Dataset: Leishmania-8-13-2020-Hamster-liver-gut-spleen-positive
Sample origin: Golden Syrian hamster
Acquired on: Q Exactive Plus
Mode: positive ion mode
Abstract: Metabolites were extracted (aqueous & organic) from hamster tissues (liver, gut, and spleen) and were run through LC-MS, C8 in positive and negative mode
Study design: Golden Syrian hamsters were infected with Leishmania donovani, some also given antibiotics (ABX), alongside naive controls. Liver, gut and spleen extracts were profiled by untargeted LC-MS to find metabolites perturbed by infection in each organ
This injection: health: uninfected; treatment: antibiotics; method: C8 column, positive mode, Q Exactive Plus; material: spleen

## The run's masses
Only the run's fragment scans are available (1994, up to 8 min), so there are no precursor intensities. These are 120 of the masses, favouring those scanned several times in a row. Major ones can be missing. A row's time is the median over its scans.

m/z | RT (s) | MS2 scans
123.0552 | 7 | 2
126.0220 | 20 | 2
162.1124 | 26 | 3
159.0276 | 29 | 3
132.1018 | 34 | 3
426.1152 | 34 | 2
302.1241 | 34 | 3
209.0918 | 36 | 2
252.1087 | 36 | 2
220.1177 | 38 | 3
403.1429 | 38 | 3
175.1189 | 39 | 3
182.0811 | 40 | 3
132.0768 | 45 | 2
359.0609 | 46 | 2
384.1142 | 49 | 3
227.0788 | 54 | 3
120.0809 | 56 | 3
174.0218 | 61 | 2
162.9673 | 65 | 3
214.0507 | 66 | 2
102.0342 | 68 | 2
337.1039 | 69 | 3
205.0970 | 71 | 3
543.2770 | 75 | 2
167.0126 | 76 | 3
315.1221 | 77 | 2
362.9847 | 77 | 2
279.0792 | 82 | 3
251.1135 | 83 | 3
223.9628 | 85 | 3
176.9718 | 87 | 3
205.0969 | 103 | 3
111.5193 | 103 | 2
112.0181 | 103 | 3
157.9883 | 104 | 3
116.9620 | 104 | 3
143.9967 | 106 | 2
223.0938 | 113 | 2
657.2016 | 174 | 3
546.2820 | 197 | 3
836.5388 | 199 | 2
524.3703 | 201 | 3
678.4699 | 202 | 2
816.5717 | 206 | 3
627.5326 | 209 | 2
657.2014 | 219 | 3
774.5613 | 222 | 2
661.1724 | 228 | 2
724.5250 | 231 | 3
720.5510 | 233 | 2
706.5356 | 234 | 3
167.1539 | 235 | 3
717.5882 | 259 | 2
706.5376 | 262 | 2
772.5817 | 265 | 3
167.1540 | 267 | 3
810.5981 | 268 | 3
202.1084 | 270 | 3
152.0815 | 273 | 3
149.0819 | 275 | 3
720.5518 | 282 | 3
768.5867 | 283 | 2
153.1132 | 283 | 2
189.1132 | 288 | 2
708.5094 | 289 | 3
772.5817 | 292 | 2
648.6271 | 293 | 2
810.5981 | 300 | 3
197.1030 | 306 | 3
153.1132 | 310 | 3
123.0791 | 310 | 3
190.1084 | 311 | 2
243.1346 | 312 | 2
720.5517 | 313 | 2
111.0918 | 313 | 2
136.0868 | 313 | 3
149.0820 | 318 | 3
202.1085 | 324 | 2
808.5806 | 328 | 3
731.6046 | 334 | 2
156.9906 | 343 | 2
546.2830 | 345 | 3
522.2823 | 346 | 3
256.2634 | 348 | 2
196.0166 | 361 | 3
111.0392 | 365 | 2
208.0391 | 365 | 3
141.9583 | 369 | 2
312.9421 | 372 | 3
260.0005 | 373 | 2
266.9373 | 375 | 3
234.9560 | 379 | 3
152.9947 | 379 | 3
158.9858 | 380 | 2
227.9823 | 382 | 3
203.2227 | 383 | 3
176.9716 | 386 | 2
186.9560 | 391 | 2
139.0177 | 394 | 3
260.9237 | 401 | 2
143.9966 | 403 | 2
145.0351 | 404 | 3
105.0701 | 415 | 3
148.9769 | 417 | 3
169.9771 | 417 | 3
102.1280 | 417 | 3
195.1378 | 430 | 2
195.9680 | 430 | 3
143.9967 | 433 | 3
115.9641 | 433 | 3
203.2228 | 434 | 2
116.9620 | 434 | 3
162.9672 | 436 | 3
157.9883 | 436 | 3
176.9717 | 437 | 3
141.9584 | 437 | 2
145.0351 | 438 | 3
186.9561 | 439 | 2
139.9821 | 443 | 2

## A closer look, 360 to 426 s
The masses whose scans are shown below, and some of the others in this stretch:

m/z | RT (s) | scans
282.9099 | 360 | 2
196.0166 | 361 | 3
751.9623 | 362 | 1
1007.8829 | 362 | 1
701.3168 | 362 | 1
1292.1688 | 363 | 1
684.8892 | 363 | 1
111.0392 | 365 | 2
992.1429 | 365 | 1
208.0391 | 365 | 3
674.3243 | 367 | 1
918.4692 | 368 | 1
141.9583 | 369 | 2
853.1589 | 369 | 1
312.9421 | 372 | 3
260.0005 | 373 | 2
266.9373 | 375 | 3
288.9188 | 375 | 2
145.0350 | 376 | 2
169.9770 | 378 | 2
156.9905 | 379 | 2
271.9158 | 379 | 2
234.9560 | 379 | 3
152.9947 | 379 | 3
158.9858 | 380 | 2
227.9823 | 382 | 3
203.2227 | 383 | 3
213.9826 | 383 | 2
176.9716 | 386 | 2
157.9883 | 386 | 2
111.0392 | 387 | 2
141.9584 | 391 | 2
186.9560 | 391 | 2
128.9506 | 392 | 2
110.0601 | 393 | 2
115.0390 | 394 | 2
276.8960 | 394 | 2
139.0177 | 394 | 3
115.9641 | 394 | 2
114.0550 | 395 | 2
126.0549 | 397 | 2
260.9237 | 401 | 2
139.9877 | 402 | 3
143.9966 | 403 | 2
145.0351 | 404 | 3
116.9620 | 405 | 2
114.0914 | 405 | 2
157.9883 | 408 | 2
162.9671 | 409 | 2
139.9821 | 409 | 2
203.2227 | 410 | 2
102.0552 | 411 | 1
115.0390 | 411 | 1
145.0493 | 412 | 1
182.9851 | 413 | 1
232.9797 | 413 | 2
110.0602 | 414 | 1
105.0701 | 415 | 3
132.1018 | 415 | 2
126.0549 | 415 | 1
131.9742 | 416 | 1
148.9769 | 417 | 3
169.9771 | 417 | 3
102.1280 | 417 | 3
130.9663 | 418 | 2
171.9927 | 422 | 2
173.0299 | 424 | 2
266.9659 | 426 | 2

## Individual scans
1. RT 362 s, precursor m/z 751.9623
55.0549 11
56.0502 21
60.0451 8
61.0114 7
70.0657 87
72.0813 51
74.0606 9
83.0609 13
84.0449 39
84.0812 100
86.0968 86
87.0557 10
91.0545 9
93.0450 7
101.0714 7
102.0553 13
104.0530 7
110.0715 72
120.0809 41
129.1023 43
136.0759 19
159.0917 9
Low-mass fragments fit 159.0917 C10H11N2+, 120.0809 C8H10N+, 110.0715 C5H8N3+, 102.0553 C4H8NO2+, 101.0714 C4H9N2O+, 93.0450 C5H5N2+, 91.0545 C7H7+, 87.0557 C3H7N2O+, 86.0968 C5H12N+, 84.0812 C5H10N+, 84.0449 C4H6NO+, 83.0609 C4H7N2+, 74.0606 C3H8NO+, 72.0813 C4H10N+, 70.0657 C4H8N+, 60.0451 C2H6NO+, 56.0502 C3H6N+, 55.0549 C4H7+.

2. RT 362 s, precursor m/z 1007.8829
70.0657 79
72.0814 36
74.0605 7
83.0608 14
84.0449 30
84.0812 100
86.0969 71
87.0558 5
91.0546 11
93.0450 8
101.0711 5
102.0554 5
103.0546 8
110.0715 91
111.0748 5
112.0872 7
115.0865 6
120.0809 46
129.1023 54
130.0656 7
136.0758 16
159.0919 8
Low-mass fragments fit 159.0919 C10H11N2+, 130.0656 C9H8N+, 120.0809 C8H10N+, 115.0865 C5H11N2O+, 112.0872 C5H10N3+, 110.0715 C5H8N3+, 103.0546 C8H7+, 102.0554 C4H8NO2+, 101.0711 C4H9N2O+, 93.0450 C5H5N2+, 91.0546 C7H7+, 87.0558 C3H7N2O+, 86.0969 C5H12N+, 84.0812 C5H10N+, 84.0449 C4H6NO+, 83.0608 C4H7N2+, 74.0605 C3H8NO+, 72.0814 C4H10N+, 70.0657 C4H8N+.

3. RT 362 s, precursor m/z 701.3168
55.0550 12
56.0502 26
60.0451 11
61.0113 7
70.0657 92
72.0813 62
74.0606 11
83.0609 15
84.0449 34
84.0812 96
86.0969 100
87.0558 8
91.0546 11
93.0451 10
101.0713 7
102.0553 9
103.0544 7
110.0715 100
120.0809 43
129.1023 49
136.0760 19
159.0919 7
Low-mass fragments fit 159.0919 C10H11N2+, 120.0809 C8H10N+, 110.0715 C5H8N3+, 103.0544 C8H7+, 102.0553 C4H8NO2+, 101.0713 C4H9N2O+, 93.0451 C5H5N2+, 91.0546 C7H7+, 87.0558 C3H7N2O+, 86.0969 C5H12N+, 84.0812 C5H10N+, 84.0449 C4H6NO+, 83.0609 C4H7N2+, 74.0606 C3H8NO+, 72.0813 C4H10N+, 70.0657 C4H8N+, 60.0451 C2H6NO+, 56.0502 C3H6N+, 55.0550 C4H7+. Candidate ion formulas, none certain: C39H49N4O4S2+ 0.26.

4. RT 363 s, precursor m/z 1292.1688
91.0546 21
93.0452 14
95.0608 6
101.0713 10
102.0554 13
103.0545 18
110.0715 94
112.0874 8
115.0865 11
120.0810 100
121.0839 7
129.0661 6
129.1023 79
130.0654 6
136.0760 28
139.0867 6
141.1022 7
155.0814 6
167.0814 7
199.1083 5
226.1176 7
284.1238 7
Low-mass fragments fit 130.0654 C9H8N+, 129.0661 C5H9N2O2+, 120.0810 C8H10N+, 115.0865 C5H11N2O+, 110.0715 C5H8N3+, 103.0545 C8H7+, 102.0554 C4H8NO2+, 101.0713 C4H9N2O+, 95.0608 C5H7N2+, 93.0452 C5H5N2+, 91.0546 C7H7+.

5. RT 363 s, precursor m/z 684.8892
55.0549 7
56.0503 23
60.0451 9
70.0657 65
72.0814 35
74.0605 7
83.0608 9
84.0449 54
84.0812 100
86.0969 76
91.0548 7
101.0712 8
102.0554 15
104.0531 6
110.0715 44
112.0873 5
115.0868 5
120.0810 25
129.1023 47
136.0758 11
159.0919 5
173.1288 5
Low-mass fragments fit 159.0919 C10H11N2+, 120.0810 C8H10N+, 115.0868 C5H11N2O+, 112.0873 C5H10N3+, 110.0715 C5H8N3+, 102.0554 C4H8NO2+, 101.0712 C4H9N2O+, 91.0548 C7H7+, 86.0969 C5H12N+, 84.0812 C5H10N+, 84.0449 C4H6NO+, 83.0608 C4H7N2+, 74.0605 C3H8NO+, 72.0814 C4H10N+, 70.0657 C4H8N+, 60.0451 C2H6NO+, 56.0503 C3H6N+, 55.0549 C4H7+.

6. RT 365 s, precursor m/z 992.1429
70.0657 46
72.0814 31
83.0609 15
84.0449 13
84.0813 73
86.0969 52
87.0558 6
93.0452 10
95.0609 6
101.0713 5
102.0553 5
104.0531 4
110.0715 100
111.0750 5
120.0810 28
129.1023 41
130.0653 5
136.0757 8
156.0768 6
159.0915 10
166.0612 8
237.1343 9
Low-mass fragments fit 159.0915 C10H11N2+, 156.0768 C6H10N3O2+, 120.0810 C8H10N+, 110.0715 C5H8N3+, 102.0553 C4H8NO2+, 95.0609 C5H7N2+, 93.0452 C5H5N2+, 87.0558 C3H7N2O+, 86.0969 C5H12N+, 84.0813 C5H10N+, 84.0449 C4H6NO+, 83.0609 C4H7N2+, 72.0814 C4H10N+, 70.0657 C4H8N+.

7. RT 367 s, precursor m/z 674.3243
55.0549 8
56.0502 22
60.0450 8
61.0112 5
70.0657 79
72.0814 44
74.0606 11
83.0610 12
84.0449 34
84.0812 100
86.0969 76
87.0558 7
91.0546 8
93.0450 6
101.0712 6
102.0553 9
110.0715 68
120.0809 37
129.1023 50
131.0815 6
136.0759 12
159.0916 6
Low-mass fragments fit 159.0916 C10H11N2+, 131.0815 C5H11N2O2+, 120.0809 C8H10N+, 110.0715 C5H8N3+, 102.0553 C4H8NO2+, 101.0712 C4H9N2O+, 93.0450 C5H5N2+, 91.0546 C7H7+, 87.0558 C3H7N2O+, 86.0969 C5H12N+, 84.0812 C5H10N+, 84.0449 C4H6NO+, 83.0610 C4H7N2+, 74.0606 C3H8NO+, 72.0814 C4H10N+, 70.0657 C4H8N+, 60.0450 C2H6NO+, 56.0502 C3H6N+, 55.0549 C4H7+.

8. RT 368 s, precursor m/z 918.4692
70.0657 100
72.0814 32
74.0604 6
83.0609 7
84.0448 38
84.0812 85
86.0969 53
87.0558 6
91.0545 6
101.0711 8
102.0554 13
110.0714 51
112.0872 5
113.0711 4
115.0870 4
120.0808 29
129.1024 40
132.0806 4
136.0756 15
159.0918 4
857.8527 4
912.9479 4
Low-mass fragments fit 120.0808 C8H10N+, 110.0714 C5H8N3+, 102.0554 C4H8NO2+, 101.0711 C4H9N2O+, 91.0545 C7H7+, 87.0558 C3H7N2O+, 86.0969 C5H12N+, 84.0812 C5H10N+, 84.0448 C4H6NO+, 83.0609 C4H7N2+, 74.0604 C3H8NO+, 72.0814 C4H10N+, 70.0657 C4H8N+.

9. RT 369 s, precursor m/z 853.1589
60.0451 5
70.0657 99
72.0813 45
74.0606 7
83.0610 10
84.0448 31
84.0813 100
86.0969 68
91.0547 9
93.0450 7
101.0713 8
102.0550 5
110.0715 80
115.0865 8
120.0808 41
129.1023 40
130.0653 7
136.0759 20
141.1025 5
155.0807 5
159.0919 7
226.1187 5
Low-mass fragments fit 159.0919 C10H11N2+, 130.0653 C9H8N+, 120.0808 C8H10N+, 115.0865 C5H11N2O+, 110.0715 C5H8N3+, 101.0713 C4H9N2O+, 93.0450 C5H5N2+, 91.0547 C7H7+, 86.0969 C5H12N+, 84.0813 C5H10N+, 84.0448 C4H6NO+, 83.0610 C4H7N2+, 74.0606 C3H8NO+, 72.0813 C4H10N+, 70.0657 C4H8N+, 60.0451 C2H6NO+.

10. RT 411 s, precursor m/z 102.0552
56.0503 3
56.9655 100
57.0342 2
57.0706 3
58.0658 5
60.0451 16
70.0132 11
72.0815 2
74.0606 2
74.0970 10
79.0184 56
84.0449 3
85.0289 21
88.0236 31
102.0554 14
Best ion formula, uncertain: C4H8NO2+. Much of the strong signal is not assigned to this ion.

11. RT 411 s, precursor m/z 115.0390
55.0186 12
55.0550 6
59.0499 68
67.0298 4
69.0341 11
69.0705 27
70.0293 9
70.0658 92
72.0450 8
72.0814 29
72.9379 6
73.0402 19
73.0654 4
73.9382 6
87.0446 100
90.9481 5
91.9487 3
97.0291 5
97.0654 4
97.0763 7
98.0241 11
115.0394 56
Precursor loses CO to 87.0446, CH2O2 to 69.0341, C2H4O2 to 55.0186. Low-mass fragments fit 87.0446 C4H7O2+, 73.0402 C2H5N2O+, 70.0293 C3H4NO+, 69.0341 C4H5O+, 59.0499 C3H7O+, 55.0550 C4H7+, 55.0186 C3H3O+.

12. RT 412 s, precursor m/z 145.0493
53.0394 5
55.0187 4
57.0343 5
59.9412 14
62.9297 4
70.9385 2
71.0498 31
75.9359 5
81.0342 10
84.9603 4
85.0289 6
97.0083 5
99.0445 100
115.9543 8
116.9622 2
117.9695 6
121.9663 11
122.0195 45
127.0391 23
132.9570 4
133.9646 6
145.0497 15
The ion is C6H9O4+. This scan alone may not settle the call. Estimated probability 0.98.
Fragment ions:
- 53.0394: C4H5+ loss of C2H4O4
- 55.0187: C3H3O+ loss of C3H6O3
- 57.0343: C3H5O+ loss of C3H4O3
- 71.0498: C4H7O+ loss of C2H2O3
- 81.0342: C5H5O+ loss of CH2O2 + H2O
- 85.0289: C4H5O2+ loss of C2H4O2
- 99.0445: C5H7O2+ loss of CH2O2
- 127.0391: C6H7O3+ loss of H2O
- 145.0497: C6H9O4+ (precursor)

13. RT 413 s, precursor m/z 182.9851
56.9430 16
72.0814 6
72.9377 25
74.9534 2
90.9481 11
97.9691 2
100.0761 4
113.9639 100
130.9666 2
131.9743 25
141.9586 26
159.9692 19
Reads as inorganic or metal-containing ion. Estimated probability 0.80.

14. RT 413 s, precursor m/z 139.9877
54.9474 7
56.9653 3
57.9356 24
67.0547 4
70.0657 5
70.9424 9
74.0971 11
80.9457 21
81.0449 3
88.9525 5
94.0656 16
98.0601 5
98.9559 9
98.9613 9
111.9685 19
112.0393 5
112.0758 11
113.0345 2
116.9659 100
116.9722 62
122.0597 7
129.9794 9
Reads as inorganic or metal-containing ion. Estimated probability 0.80.

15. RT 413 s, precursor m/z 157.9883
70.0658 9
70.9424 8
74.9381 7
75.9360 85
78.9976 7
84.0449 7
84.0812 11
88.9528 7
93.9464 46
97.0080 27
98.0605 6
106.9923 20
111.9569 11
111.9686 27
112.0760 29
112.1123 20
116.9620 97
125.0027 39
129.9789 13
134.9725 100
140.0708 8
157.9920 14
No confident match or formula.

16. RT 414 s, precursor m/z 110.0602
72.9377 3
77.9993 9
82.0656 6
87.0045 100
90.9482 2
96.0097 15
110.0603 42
Best ion formula, uncertain: C6H8NO+. Much of the strong signal is not assigned to this ion.

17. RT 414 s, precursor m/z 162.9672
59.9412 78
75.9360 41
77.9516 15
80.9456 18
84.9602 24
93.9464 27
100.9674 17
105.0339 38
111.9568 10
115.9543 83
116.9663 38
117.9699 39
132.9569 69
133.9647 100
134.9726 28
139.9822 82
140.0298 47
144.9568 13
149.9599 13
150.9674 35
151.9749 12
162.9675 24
Reads as inorganic or metal-containing ion. Estimated probability 0.80.

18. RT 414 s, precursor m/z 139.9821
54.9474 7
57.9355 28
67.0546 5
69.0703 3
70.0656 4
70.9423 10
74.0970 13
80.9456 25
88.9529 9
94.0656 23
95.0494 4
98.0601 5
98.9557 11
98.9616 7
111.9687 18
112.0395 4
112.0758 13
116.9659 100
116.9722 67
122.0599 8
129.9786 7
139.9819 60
Reads as inorganic or metal-containing ion. Estimated probability 0.80.

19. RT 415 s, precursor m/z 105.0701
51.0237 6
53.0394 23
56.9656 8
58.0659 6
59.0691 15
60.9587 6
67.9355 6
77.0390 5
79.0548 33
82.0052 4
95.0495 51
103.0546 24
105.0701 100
The ion is C8H9+.

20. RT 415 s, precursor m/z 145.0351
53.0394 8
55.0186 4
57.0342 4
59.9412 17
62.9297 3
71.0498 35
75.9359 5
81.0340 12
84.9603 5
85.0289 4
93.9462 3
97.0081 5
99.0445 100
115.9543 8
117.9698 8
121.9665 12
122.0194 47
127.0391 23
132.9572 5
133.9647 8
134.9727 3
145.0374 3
Not annotated.

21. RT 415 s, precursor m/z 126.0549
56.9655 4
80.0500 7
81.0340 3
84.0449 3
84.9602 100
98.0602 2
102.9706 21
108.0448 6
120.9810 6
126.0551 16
The ion is C6H8NO2+. Much of the strong signal is not assigned to this ion.

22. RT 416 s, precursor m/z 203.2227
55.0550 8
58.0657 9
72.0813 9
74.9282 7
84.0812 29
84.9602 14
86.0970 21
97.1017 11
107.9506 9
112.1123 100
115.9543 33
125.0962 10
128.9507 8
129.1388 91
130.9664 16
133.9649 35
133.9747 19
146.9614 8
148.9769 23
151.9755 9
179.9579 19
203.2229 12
Tentatively Spermine, NCCCNCCCCNCCCN (C10H26N4, [M+H]+). Much of the strong signal is not assigned to this ion.

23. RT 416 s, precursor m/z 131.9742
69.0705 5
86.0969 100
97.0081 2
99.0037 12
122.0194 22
Unknown.

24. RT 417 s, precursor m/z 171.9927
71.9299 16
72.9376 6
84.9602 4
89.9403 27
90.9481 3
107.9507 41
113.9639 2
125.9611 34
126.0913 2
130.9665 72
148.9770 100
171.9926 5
Reads as inorganic or metal-containing ion. Estimated probability 0.80.

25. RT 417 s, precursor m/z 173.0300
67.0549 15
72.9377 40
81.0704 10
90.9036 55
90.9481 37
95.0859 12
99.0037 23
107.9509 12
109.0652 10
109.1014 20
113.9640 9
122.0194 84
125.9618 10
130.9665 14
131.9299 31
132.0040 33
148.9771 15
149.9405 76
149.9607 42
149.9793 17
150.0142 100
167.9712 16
Reads as inorganic or metal-containing ion. Estimated probability 0.80.

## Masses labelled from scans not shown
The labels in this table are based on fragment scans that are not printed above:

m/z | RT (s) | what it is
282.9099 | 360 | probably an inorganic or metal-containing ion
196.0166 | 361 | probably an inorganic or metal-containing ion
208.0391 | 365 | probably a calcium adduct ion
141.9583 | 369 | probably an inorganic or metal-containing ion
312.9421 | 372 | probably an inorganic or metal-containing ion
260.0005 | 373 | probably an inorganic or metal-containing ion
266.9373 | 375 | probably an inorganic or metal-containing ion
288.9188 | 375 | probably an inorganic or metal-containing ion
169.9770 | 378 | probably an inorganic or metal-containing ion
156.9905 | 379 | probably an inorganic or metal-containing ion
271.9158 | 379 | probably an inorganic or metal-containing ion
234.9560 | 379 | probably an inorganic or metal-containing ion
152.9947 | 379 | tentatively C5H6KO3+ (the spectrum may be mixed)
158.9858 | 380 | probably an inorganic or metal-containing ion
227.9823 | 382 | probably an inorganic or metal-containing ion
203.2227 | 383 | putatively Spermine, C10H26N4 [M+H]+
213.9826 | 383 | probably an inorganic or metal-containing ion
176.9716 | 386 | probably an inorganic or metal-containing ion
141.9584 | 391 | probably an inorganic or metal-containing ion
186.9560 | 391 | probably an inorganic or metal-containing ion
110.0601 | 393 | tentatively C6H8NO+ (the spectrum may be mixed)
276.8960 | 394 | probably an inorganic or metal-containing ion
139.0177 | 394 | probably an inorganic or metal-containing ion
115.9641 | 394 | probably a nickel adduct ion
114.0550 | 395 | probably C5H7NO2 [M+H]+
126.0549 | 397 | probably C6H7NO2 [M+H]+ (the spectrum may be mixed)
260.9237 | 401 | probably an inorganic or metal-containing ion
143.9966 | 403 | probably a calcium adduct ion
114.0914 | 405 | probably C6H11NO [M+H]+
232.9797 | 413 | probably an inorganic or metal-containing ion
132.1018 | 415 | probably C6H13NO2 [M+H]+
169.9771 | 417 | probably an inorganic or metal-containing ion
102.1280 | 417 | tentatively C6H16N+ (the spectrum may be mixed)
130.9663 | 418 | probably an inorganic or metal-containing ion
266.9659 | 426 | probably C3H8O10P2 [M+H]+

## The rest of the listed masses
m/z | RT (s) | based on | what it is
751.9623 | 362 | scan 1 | unassigned
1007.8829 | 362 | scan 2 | unassigned
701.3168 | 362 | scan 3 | unassigned
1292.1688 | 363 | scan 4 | unassigned
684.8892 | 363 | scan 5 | unassigned
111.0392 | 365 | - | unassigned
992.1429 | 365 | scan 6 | unassigned
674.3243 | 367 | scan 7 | unassigned
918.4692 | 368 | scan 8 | unassigned
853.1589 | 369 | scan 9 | unassigned
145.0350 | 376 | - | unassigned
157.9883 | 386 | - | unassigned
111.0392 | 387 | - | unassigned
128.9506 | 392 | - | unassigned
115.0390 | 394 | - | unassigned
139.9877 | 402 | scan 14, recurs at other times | probably an inorganic or metal-containing ion (perhaps background, or a peak's tail)
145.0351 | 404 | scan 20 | unassigned
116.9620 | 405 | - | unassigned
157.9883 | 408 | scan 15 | unassigned
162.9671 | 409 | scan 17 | probably an inorganic or metal-containing ion
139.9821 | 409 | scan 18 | probably an inorganic or metal-containing ion
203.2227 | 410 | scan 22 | tentatively Spermine, C10H26N4 [M+H]+ (the spectrum may be mixed)
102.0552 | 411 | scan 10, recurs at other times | tentatively C4H8NO2+ (the spectrum may be mixed) (perhaps background, or a peak's tail)
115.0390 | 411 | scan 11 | unassigned
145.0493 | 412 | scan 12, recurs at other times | probably C6H9O4+ (perhaps background, or a peak's tail)
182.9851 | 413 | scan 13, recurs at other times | probably an inorganic or metal-containing ion (perhaps background, or a peak's tail)
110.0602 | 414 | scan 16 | tentatively C6H8NO+ (the spectrum may be mixed)
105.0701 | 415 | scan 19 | probably C8H9+
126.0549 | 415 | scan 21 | probably C6H8NO2+ (the spectrum may be mixed)
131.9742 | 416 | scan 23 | unassigned
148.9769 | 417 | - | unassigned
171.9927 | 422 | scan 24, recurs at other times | probably an inorganic or metal-containing ion (perhaps background, or a peak's tail)
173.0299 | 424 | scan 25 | probably an inorganic or metal-containing ion